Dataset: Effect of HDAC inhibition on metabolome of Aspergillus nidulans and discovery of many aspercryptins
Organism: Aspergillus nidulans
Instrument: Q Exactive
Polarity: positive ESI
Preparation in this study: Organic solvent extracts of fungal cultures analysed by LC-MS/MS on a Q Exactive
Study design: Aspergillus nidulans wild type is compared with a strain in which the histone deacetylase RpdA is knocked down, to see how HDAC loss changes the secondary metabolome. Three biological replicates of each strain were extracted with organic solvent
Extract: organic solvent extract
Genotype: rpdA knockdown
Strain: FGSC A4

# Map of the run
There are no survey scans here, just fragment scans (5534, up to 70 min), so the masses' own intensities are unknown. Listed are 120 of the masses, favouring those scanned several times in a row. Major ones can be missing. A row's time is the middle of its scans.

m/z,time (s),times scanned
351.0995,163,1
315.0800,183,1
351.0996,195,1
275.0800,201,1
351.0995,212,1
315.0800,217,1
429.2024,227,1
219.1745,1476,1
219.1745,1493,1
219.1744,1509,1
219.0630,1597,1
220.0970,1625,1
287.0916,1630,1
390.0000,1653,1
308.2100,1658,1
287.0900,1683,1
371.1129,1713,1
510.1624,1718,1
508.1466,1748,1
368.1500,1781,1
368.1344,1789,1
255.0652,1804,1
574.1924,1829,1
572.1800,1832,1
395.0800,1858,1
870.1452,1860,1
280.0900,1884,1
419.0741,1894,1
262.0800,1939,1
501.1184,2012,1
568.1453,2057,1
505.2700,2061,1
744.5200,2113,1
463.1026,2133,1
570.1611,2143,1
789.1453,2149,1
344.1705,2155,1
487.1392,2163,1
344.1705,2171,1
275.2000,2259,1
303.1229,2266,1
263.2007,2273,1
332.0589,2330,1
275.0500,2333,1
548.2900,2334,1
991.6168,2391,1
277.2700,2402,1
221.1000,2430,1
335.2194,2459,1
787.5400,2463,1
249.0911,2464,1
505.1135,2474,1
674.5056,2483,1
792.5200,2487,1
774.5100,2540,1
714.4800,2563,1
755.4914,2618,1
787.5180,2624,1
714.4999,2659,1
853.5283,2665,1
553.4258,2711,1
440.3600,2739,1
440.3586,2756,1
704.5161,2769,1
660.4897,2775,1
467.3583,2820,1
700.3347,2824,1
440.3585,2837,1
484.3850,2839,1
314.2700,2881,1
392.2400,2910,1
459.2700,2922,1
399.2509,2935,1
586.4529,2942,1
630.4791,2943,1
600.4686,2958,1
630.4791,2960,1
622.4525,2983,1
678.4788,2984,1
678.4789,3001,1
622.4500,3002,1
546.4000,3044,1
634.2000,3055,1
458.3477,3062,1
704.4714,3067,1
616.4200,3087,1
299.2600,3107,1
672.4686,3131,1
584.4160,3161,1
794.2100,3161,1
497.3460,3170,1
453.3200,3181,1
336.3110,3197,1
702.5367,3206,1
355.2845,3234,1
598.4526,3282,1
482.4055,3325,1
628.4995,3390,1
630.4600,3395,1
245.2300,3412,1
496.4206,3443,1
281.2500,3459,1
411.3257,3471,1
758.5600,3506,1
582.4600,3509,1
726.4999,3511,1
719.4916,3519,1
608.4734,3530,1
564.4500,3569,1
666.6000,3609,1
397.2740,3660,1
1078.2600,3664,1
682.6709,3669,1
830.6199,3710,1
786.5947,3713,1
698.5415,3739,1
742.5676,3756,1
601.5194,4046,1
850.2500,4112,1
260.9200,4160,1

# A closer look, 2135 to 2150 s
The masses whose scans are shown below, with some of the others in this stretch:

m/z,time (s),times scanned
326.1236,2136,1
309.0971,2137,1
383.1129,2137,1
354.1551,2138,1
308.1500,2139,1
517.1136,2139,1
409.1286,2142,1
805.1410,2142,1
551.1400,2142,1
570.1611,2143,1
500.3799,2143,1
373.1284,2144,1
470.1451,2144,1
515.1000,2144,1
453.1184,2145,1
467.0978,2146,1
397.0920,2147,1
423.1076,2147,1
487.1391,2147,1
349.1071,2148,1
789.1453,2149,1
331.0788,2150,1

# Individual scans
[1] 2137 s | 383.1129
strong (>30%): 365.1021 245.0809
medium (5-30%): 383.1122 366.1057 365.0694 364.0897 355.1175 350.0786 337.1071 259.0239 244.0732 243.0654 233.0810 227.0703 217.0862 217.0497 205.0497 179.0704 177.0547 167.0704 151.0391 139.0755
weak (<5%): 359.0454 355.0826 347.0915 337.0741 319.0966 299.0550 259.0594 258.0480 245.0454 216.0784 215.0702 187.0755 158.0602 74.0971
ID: Ion formula C21H19O7+; adduct and structure open. Estimated probability 1.00.
Annotated peaks:
- 139.0755 C8H11O2+
- 151.0391 C8H7O3+
- 167.0704 C9H11O3+
- 177.0547 C10H9O3+
- 179.0704 C10H11O3+
- 205.0497 C11H9O4+
- 215.0702 C13H11O3+
- 217.0497 C12H9O4+
- 217.0862 C13H13O3+
- 227.0703 C14H11O3+
- 233.0810 C13H13O4+
- 243.0654 C14H11O4+
- 244.0732 C14H12O4+•
- 245.0454 C13H9O5+
- 245.0809 C14H13O4+
- 259.0239 C13H7O6+
- 337.1071 C20H17O5+ loss of CH2O2
- 347.0915 C21H15O5+ loss of 2 H2O
- 355.0826 C19H15O7+ loss of C2H4
- 355.1175 C20H19O6+ loss of CO
- 365.1021 C21H17O6+ loss of H2O
- 383.1122 C21H19O7+ precursor

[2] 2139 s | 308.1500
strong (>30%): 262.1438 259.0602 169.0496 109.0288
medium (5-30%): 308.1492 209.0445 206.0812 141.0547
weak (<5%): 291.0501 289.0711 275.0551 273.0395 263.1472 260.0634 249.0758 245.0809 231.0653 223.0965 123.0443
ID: Tentative composition C16H22NO5+. Estimated probability 0.85.
Annotated peaks:
- 109.0288 C6H5O2+
- 141.0547 C7H9O3+
- 169.0496 C8H9O4+
- 206.0812 C11H12NO3+
- 209.0445 C10H9O5+ loss of C6H13N
- 223.0965 C12H15O4+ loss of C4H7NO
- 231.0653 C13H11O4+
- 245.0809 C14H13O4+
- 262.1438 C15H20NO3+ loss of CH2O2
- 308.1492 C16H22NO5+ precursor

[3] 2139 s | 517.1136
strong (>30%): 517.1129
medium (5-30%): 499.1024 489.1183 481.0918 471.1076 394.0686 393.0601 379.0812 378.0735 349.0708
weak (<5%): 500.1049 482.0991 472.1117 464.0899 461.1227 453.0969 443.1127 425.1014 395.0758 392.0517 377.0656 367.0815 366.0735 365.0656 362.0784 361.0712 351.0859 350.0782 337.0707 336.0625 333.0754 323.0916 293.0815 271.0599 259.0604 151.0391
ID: Ion C28H21O10+, likely [M+H]+ of C28H20O10; structure open. Estimated probability 0.95.
Annotated peaks:
- 151.0391 C8H7O3+
- 259.0604 C14H11O5+
- 271.0599 C15H11O5+
- 293.0815 C18H13O4+
- 323.0916 C19H15O5+
- 333.0754 C20H13O5+
- 336.0625 C19H12O6+•
- 337.0707 C19H13O6+
- 349.0708 C20H13O6+
- 350.0782 C20H14O6+•
- 351.0859 C20H15O6+
- 361.0712 C21H13O6+
- 362.0784 C21H14O6+•
- 365.0656 C20H13O7+
- 366.0735 C20H14O7+•
- 367.0815 C20H15O7+
- 377.0656 C21H13O7+
- 378.0735 C21H14O7+•
- 379.0812 C21H15O7+
- 393.0601 C21H13O8+
- 394.0686 C21H14O8+•
- 395.0758 C21H15O8+
- 425.1014 C26H17O6+ loss of C2H4O4
- 443.1127 C26H19O7+ loss of C2H2O3
- 453.0969 C27H17O7+ loss of CH2O2 + H2O
- 461.1227 C26H21O8+ loss of C2O2
- 464.0899 C28H16O7+•
- 471.1076 C27H19O8+ loss of CH2O2
- 481.0918 C28H17O8+ loss of 2 H2O
- 482.0991 C28H18O8+•
- 489.1183 C27H21O9+ loss of CO
- 499.1024 C28H19O9+ loss of H2O
- 517.1129 C28H21O10+ precursor

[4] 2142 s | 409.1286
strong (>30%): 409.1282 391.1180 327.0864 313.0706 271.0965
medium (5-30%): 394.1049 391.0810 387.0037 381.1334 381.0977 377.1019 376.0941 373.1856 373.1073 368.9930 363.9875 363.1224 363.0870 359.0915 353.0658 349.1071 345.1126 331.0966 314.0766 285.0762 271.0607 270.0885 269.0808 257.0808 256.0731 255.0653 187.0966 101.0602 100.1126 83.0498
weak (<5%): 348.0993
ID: Ion formula C23H21O7+; adduct and structure open. Estimated probability 0.99.
Annotated peaks:
- 83.0498 C5H7O+
- 101.0602 C5H9O2+
- 255.0653 C15H11O4+
- 256.0731 C15H12O4+•
- 257.0808 C15H13O4+
- 269.0808 C16H13O4+
- 271.0607 C15H11O5+
- 271.0965 C16H15O4+
- 285.0762 C16H13O5+
- 313.0706 C17H13O6+ loss of C6H8O
- 327.0864 C18H15O6+ loss of C5H6O
- 331.0966 C21H15O4+ loss of C2H6O3
- 345.1126 C22H17O4+ loss of CH2O2 + H2O
- 349.1071 C21H17O5+ loss of C2H4O2
- 353.0658 C19H13O7+ loss of C4H8
- 359.0915 C22H15O5+
- 363.0870 C21H15O6+ loss of C2H6O
- 363.1224 C22H19O5+ loss of CH2O2
- 373.1073 C23H17O5+ loss of 2 H2O
- 376.0941 C22H16O6+•
- 377.1019 C22H17O6+ loss of CH4O
- 381.0977 C21H17O7+ loss of C2H4
- 381.1334 C22H21O6+ loss of CO
- 391.1180 C23H19O6+ loss of H2O
- 394.1049 C22H18O7+•
- 409.1282 C23H21O7+ precursor

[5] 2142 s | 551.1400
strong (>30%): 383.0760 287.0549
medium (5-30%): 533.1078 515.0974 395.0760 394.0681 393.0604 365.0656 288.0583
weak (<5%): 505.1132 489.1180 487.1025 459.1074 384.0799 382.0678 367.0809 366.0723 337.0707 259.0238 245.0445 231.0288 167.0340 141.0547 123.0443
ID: Ion C25H27O14+, likely [M+H]+ of C25H26O14; structure open. Estimated probability 0.96. Class: Flavonoids.
Annotated peaks:
- 141.0547 C7H9O3+
- 245.0445 C13H9O5+
- 287.0549 C15H11O6+
- 383.0760 C20H15O8+

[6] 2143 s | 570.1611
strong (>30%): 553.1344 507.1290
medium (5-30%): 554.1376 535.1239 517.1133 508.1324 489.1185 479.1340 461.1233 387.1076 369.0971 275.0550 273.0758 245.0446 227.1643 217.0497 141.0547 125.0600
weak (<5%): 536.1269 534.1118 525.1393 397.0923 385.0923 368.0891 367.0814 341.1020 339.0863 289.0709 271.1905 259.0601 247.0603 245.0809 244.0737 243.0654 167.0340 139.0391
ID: Ion formula C28H28NO12+; adduct and structure open. Estimated probability 0.99.
Annotated peaks:
- 125.0600 C7H9O2+
- 141.0547 C7H9O3+
- 217.0497 C12H9O4+
- 245.0446 C13H9O5+
- 273.0758 C15H13O5+
- 275.0550 C14H11O6+
- 369.0971 C20H17O7+
- 387.1076 C20H19O8+
- 461.1233 C26H21O8+
- 479.1340 C26H23O9+ loss of C2H5NO3
- 489.1185 C27H21O9+
- 507.1290 C27H23O10+ loss of CH5NO2
- 517.1133 C28H21O10+ loss of 2 H2O + NH3
- 525.1393 C27H25O11+ loss of CH3NO
- 535.1239 C28H23O11+ loss of H2O + NH3
- 553.1344 C28H25O12+ loss of NH3

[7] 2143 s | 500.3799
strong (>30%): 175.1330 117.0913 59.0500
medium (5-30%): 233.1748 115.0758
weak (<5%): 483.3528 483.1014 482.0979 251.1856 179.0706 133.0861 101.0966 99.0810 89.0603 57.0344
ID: Likely PPG (8), CC(O)COC(C)COC(C)COC(C)COC(C)COC(C)COC(C)COC(C)CO (C24H50O9, [M+NH4]+). Estimated probability 0.71. Class: Organooxygen compounds.
Candidates for C24H50O9 [M+NH4]+, with the chance of each:
- PPG (8), CC(O)COC(C)COC(C)COC(C)COC(C)COC(C)COC(C)COC(C)CO: 0.71
- CC(O)COC(C)COC(C)COC(C)COCC(C)OCC(C)OCC(C)OCC(C)O: 0.06
- not listed: 0.23
Annotated peaks:
- 59.0500 C3H7O+
- 115.0758 C6H11O2+
- 117.0913 C6H13O2+
- 175.1330 C9H19O3+
- 233.1748 C12H25O4+

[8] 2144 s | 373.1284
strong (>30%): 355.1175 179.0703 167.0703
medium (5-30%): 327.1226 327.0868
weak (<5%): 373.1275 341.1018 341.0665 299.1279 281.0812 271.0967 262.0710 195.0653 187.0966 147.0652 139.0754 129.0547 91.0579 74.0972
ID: Ion C20H21O7+, likely [M+H]+ of C20H20O7; structure open. Estimated probability 0.95.
Annotated peaks:
- 167.0703 C9H11O3+
- 179.0703 C10H11O3+
- 327.0868 C18H15O6+ loss of C2H6O
- 327.1226 C19H19O5+ loss of CH2O2
- 341.1018 C19H17O6+ loss of CH4O
- 355.1175 C20H19O6+ loss of H2O
- 373.1275 C20H21O7+ precursor

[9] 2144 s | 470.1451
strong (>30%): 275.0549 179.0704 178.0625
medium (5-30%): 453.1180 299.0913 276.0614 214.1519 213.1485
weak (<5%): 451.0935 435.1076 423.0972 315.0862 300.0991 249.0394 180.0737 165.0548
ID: Ion C24H24NO9+, likely [M+NH4]+ of C24H20O9; structure open. Estimated probability 0.94.
Annotated peaks:
- 178.0625 C10H10O3+•
- 179.0704 C10H11O3+
- 275.0549 C14H11O6+
- 299.0913 C17H15O5+
- 453.1180 C24H21O9+ loss of NH3

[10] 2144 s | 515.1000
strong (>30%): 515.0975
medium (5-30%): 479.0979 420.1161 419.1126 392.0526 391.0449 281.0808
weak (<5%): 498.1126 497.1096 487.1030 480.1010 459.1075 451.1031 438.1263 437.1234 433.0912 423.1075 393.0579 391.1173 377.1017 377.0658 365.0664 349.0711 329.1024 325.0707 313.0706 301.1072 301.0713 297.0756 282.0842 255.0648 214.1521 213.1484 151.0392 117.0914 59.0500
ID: Tentative composition C28H19O10+. Possibly formed in the source.

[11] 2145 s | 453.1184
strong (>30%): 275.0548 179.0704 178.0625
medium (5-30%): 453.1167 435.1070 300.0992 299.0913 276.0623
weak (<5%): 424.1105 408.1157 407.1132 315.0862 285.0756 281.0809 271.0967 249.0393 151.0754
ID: Ion formula C24H21O9+; adduct and structure open. Estimated probability 0.98.
Annotated peaks:
- 178.0625 C10H10O3+•
- 179.0704 C10H11O3+
- 275.0548 C14H11O6+
- 299.0913 C17H15O5+
- 315.0862 C17H15O6+
- 435.1070 C24H19O8+ loss of H2O
- 453.1167 C24H21O9+ precursor

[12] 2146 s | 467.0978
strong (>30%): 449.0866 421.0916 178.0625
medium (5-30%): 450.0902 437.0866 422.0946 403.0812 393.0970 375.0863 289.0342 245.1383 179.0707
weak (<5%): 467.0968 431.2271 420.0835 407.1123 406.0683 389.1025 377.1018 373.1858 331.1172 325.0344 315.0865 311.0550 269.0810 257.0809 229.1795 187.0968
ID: Ion C24H19O10+, likely [M+H]+ of C24H18O10; structure open. Estimated probability 0.97.
Annotated peaks:
- 178.0625 C10H10O3+•
- 179.0707 C10H11O3+
- 289.0342 C14H9O7+
- 375.0863 C22H15O6+ loss of C2H4O4
- 393.0970 C22H17O7+ loss of C2H2O3
- 403.0812 C23H15O7+ loss of CH2O2 + H2O
- 421.0916 C23H17O8+ loss of CH2O2
- 437.0866 C23H17O9+ loss of CH2O
- 449.0866 C24H17O9+ loss of H2O
- 467.0968 C24H19O10+ precursor

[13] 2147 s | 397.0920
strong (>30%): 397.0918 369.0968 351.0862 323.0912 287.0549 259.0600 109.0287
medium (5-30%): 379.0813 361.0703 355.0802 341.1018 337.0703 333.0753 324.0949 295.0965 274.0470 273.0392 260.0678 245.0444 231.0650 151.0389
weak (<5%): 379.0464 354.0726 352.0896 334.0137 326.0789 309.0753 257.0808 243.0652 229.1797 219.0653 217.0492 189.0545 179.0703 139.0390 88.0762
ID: Ion C21H17O8+, likely [M+H]+ of C21H16O8; structure open. Estimated probability 0.95.
Candidates for C21H16O8 [M+H]+, with the chance of each:
- CC1=CC(=O)C2(O)C(=O)C3=C(O)C(=O)C4=C(Oc5cc(C)cc(O)c5O4)C3(C)C12: 0.26
- CC1=CC(=O)C2(O)C(=O)C3=C(O)C(=O)C4=C(Oc5c(O)cc(C)cc5O4)C3(C)C12: 0.17
- not listed: 0.57
Annotated peaks:
- 109.0287 C6H5O2+
- 151.0389 C8H7O3+
- 179.0703 C10H11O3+
- 189.0545 C11H9O3+
- 231.0650 C13H11O4+
- 245.0444 C13H9O5+
- 259.0600 C14H11O5+
- 260.0678 C14H12O5+•
- 273.0392 C14H9O6+
- 287.0549 C15H11O6+
- 295.0965 C18H15O4+
- 323.0912 C19H15O5+ loss of C2H2O3
- 333.0753 C20H13O5+ loss of CH2O2 + H2O
- 337.0703 C19H13O6+ loss of C2H4O2
- 341.1018 C19H17O6+ loss of C2O2
- 351.0862 C20H15O6+ loss of CH2O2
- 361.0703 C21H13O6+ loss of 2 H2O
- 369.0968 C20H17O7+ loss of CO
- 379.0813 C21H15O7+ loss of H2O
- 397.0918 C21H17O8+ precursor

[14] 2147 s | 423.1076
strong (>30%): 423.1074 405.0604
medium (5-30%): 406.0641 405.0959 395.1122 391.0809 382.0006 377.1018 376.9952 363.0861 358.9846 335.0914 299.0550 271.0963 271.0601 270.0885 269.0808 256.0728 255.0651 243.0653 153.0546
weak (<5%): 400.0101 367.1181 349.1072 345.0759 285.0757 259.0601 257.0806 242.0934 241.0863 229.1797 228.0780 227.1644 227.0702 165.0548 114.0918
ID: Ion formula C23H19O8+; adduct and structure open.

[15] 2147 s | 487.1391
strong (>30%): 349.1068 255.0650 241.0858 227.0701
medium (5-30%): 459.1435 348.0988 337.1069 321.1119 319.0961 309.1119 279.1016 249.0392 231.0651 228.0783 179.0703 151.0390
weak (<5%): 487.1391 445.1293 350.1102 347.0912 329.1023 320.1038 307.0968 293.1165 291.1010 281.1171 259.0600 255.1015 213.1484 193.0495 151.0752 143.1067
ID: Tentative composition C28H23O8+. Estimated probability 0.61.
Annotated peaks:
- 151.0390 C8H7O3+
- 179.0703 C10H11O3+
- 193.0495 C10H9O4+
- 227.0701 C14H11O3+
- 231.0651 C13H11O4+
- 241.0858 C15H13O3+
- 249.0392 C12H9O6+
- 255.0650 C15H11O4+
- 279.1016 C18H15O3+
- 309.1119 C19H17O4+
- 319.0961 C20H15O4+
- 321.1119 C20H17O4+
- 337.1069 C20H17O5+
- 347.0912 C21H15O5+
- 348.0988 C21H16O5+•
- 349.1068 C21H17O5+
- 459.1435 C27H23O7+ loss of CO
- 487.1391 C28H23O8+ precursor

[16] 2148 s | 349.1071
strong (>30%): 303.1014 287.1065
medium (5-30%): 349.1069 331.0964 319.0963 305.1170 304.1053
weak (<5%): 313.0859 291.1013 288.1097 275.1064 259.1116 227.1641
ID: Ion C21H17O5+, likely [M+H]+ of C21H16O5; structure open. Estimated probability 0.86.
Annotated peaks:
- 259.1116 C19H15O+ loss of C2H2O4
- 287.1065 C20H15O2+ loss of CH2O3
- 303.1014 C20H15O3+ loss of CH2O2
- 305.1170 C20H17O3+ loss of CO2
- 319.0963 C20H15O4+ loss of CH2O
- 331.0964 C21H15O4+ loss of H2O
- 349.1069 C21H17O5+ precursor

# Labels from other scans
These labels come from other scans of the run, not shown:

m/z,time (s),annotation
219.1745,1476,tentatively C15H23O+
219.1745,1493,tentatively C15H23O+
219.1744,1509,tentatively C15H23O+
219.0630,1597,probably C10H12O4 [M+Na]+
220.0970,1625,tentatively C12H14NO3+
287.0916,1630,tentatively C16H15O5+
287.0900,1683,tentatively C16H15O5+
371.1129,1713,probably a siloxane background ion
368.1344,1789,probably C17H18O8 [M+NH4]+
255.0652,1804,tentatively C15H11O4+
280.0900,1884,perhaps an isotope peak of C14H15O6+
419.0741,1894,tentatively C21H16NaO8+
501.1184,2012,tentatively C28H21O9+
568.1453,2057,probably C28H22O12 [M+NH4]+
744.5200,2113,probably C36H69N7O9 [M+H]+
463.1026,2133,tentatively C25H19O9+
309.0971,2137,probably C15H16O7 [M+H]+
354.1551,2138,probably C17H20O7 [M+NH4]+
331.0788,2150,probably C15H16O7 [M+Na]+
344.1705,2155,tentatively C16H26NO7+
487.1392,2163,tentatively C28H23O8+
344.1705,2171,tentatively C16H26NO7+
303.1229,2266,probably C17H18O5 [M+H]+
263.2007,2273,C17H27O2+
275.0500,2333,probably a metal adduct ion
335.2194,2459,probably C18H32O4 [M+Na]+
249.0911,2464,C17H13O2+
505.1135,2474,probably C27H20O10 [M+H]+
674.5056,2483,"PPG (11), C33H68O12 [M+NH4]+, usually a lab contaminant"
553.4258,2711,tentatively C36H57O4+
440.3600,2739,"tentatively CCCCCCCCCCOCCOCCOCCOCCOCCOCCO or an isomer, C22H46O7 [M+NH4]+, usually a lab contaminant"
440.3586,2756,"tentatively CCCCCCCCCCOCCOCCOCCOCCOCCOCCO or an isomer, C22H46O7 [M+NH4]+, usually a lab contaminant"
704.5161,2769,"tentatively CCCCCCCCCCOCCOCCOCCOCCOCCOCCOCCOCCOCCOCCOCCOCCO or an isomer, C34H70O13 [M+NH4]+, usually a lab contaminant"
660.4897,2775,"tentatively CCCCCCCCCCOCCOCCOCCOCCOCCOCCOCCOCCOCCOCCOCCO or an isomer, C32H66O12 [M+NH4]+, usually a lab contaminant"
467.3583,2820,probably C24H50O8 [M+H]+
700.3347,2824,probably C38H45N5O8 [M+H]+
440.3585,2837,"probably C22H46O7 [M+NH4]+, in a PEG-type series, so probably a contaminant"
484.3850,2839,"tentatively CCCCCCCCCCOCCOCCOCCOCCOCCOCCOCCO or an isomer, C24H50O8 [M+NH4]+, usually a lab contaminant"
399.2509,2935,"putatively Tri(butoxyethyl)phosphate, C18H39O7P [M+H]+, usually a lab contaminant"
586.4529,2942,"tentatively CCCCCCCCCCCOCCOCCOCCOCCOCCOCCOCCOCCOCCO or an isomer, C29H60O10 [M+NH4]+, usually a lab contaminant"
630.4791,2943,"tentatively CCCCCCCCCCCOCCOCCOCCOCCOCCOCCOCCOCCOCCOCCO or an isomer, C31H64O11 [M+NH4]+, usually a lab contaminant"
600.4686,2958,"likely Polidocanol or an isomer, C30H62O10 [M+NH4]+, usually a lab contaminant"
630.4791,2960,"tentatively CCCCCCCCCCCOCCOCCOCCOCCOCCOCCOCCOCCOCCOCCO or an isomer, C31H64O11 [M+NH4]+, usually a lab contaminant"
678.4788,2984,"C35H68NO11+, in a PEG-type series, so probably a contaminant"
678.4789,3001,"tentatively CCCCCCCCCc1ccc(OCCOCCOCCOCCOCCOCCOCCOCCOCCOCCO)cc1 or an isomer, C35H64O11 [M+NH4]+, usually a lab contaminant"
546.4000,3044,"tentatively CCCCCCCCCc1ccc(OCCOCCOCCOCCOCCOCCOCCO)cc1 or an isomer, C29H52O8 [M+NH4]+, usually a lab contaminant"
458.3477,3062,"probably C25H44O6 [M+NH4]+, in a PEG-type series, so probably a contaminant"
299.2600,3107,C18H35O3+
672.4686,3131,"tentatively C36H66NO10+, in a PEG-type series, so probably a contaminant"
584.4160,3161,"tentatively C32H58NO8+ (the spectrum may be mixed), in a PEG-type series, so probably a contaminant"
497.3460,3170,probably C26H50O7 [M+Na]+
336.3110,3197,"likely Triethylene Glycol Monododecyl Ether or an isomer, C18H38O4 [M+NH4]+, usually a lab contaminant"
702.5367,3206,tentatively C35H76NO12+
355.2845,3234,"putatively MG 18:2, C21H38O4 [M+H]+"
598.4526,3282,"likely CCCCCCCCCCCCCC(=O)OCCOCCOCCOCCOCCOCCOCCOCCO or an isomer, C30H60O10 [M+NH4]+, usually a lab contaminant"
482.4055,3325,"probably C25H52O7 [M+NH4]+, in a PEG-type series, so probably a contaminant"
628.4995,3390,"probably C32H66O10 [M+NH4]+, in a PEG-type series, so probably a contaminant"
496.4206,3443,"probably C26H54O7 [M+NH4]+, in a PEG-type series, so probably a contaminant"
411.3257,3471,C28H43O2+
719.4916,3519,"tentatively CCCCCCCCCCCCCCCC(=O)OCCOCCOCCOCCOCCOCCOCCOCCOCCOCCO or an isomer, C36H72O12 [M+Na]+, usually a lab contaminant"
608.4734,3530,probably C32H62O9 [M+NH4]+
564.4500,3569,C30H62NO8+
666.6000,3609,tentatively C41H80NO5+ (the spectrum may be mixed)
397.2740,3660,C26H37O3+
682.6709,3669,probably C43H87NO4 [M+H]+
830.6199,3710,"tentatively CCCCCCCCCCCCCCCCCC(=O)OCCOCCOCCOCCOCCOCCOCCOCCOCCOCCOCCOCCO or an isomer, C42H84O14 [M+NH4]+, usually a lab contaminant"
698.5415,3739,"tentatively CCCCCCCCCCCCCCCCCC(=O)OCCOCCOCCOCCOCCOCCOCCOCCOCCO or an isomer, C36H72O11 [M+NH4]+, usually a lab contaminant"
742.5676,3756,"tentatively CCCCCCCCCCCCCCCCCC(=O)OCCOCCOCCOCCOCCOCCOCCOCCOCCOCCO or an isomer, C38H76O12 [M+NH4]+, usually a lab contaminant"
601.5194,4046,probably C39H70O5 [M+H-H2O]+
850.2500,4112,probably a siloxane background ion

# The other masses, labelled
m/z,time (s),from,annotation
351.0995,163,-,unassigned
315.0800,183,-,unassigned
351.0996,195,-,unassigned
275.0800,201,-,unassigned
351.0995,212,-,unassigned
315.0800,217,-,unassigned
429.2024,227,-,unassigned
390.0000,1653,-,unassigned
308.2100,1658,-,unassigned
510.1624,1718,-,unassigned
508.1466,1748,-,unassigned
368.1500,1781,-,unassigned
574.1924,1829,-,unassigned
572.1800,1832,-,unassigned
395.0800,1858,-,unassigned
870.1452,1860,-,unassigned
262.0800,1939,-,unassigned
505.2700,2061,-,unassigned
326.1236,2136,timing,probably [M+NH4]+ of the molecule that gives 309.0971 (C15H16O7)
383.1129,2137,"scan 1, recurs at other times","C21H19O7+ (perhaps background, or a peak's tail)"
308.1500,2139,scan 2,tentatively C16H22NO5+
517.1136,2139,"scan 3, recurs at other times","probably C28H20O10 [M+H]+ (perhaps background, or a peak's tail)"
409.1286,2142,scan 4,C23H21O7+
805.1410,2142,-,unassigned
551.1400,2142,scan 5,probably C25H26O14 [M+H]+
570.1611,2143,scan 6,C28H28NO12+
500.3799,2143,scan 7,"likely PPG (8), C24H50O9 [M+NH4]+, usually a lab contaminant"
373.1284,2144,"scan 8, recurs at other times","probably C20H20O7 [M+H]+ (perhaps background, or a peak's tail)"
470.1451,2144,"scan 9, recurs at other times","probably C24H20O9 [M+NH4]+ (perhaps background, or a peak's tail)"
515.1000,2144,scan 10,tentatively C28H19O10+
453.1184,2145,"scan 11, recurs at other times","C24H21O9+ (perhaps background, or a peak's tail)"
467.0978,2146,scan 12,probably C24H18O10 [M+H]+
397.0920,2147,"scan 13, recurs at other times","probably C21H16O8 [M+H]+ (perhaps background, or a peak's tail)"
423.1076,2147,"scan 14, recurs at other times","probably C23H19O8+ (perhaps background, or a peak's tail)"
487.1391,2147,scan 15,tentatively C28H23O8+
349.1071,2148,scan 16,probably C21H16O5 [M+H]+
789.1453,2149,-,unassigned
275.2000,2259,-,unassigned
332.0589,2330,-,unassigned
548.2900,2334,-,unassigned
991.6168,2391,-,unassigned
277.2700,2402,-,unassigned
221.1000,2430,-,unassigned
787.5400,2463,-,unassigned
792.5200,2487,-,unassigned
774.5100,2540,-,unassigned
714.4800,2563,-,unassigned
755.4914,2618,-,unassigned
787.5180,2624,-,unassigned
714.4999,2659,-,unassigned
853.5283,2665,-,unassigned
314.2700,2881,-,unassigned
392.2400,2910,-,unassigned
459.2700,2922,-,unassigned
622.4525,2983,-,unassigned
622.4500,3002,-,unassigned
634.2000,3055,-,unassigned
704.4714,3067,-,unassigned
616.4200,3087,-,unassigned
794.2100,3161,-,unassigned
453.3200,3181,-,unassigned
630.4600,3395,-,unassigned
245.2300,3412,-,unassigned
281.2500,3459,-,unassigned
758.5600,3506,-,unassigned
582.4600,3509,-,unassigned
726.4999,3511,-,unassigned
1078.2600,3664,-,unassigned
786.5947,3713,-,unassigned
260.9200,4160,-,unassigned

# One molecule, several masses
- At 2137 s, 2 masses probably come from one molecule, C15H16O7: 309.0971 [M+H]+ and 326.1236 [M+NH4]+.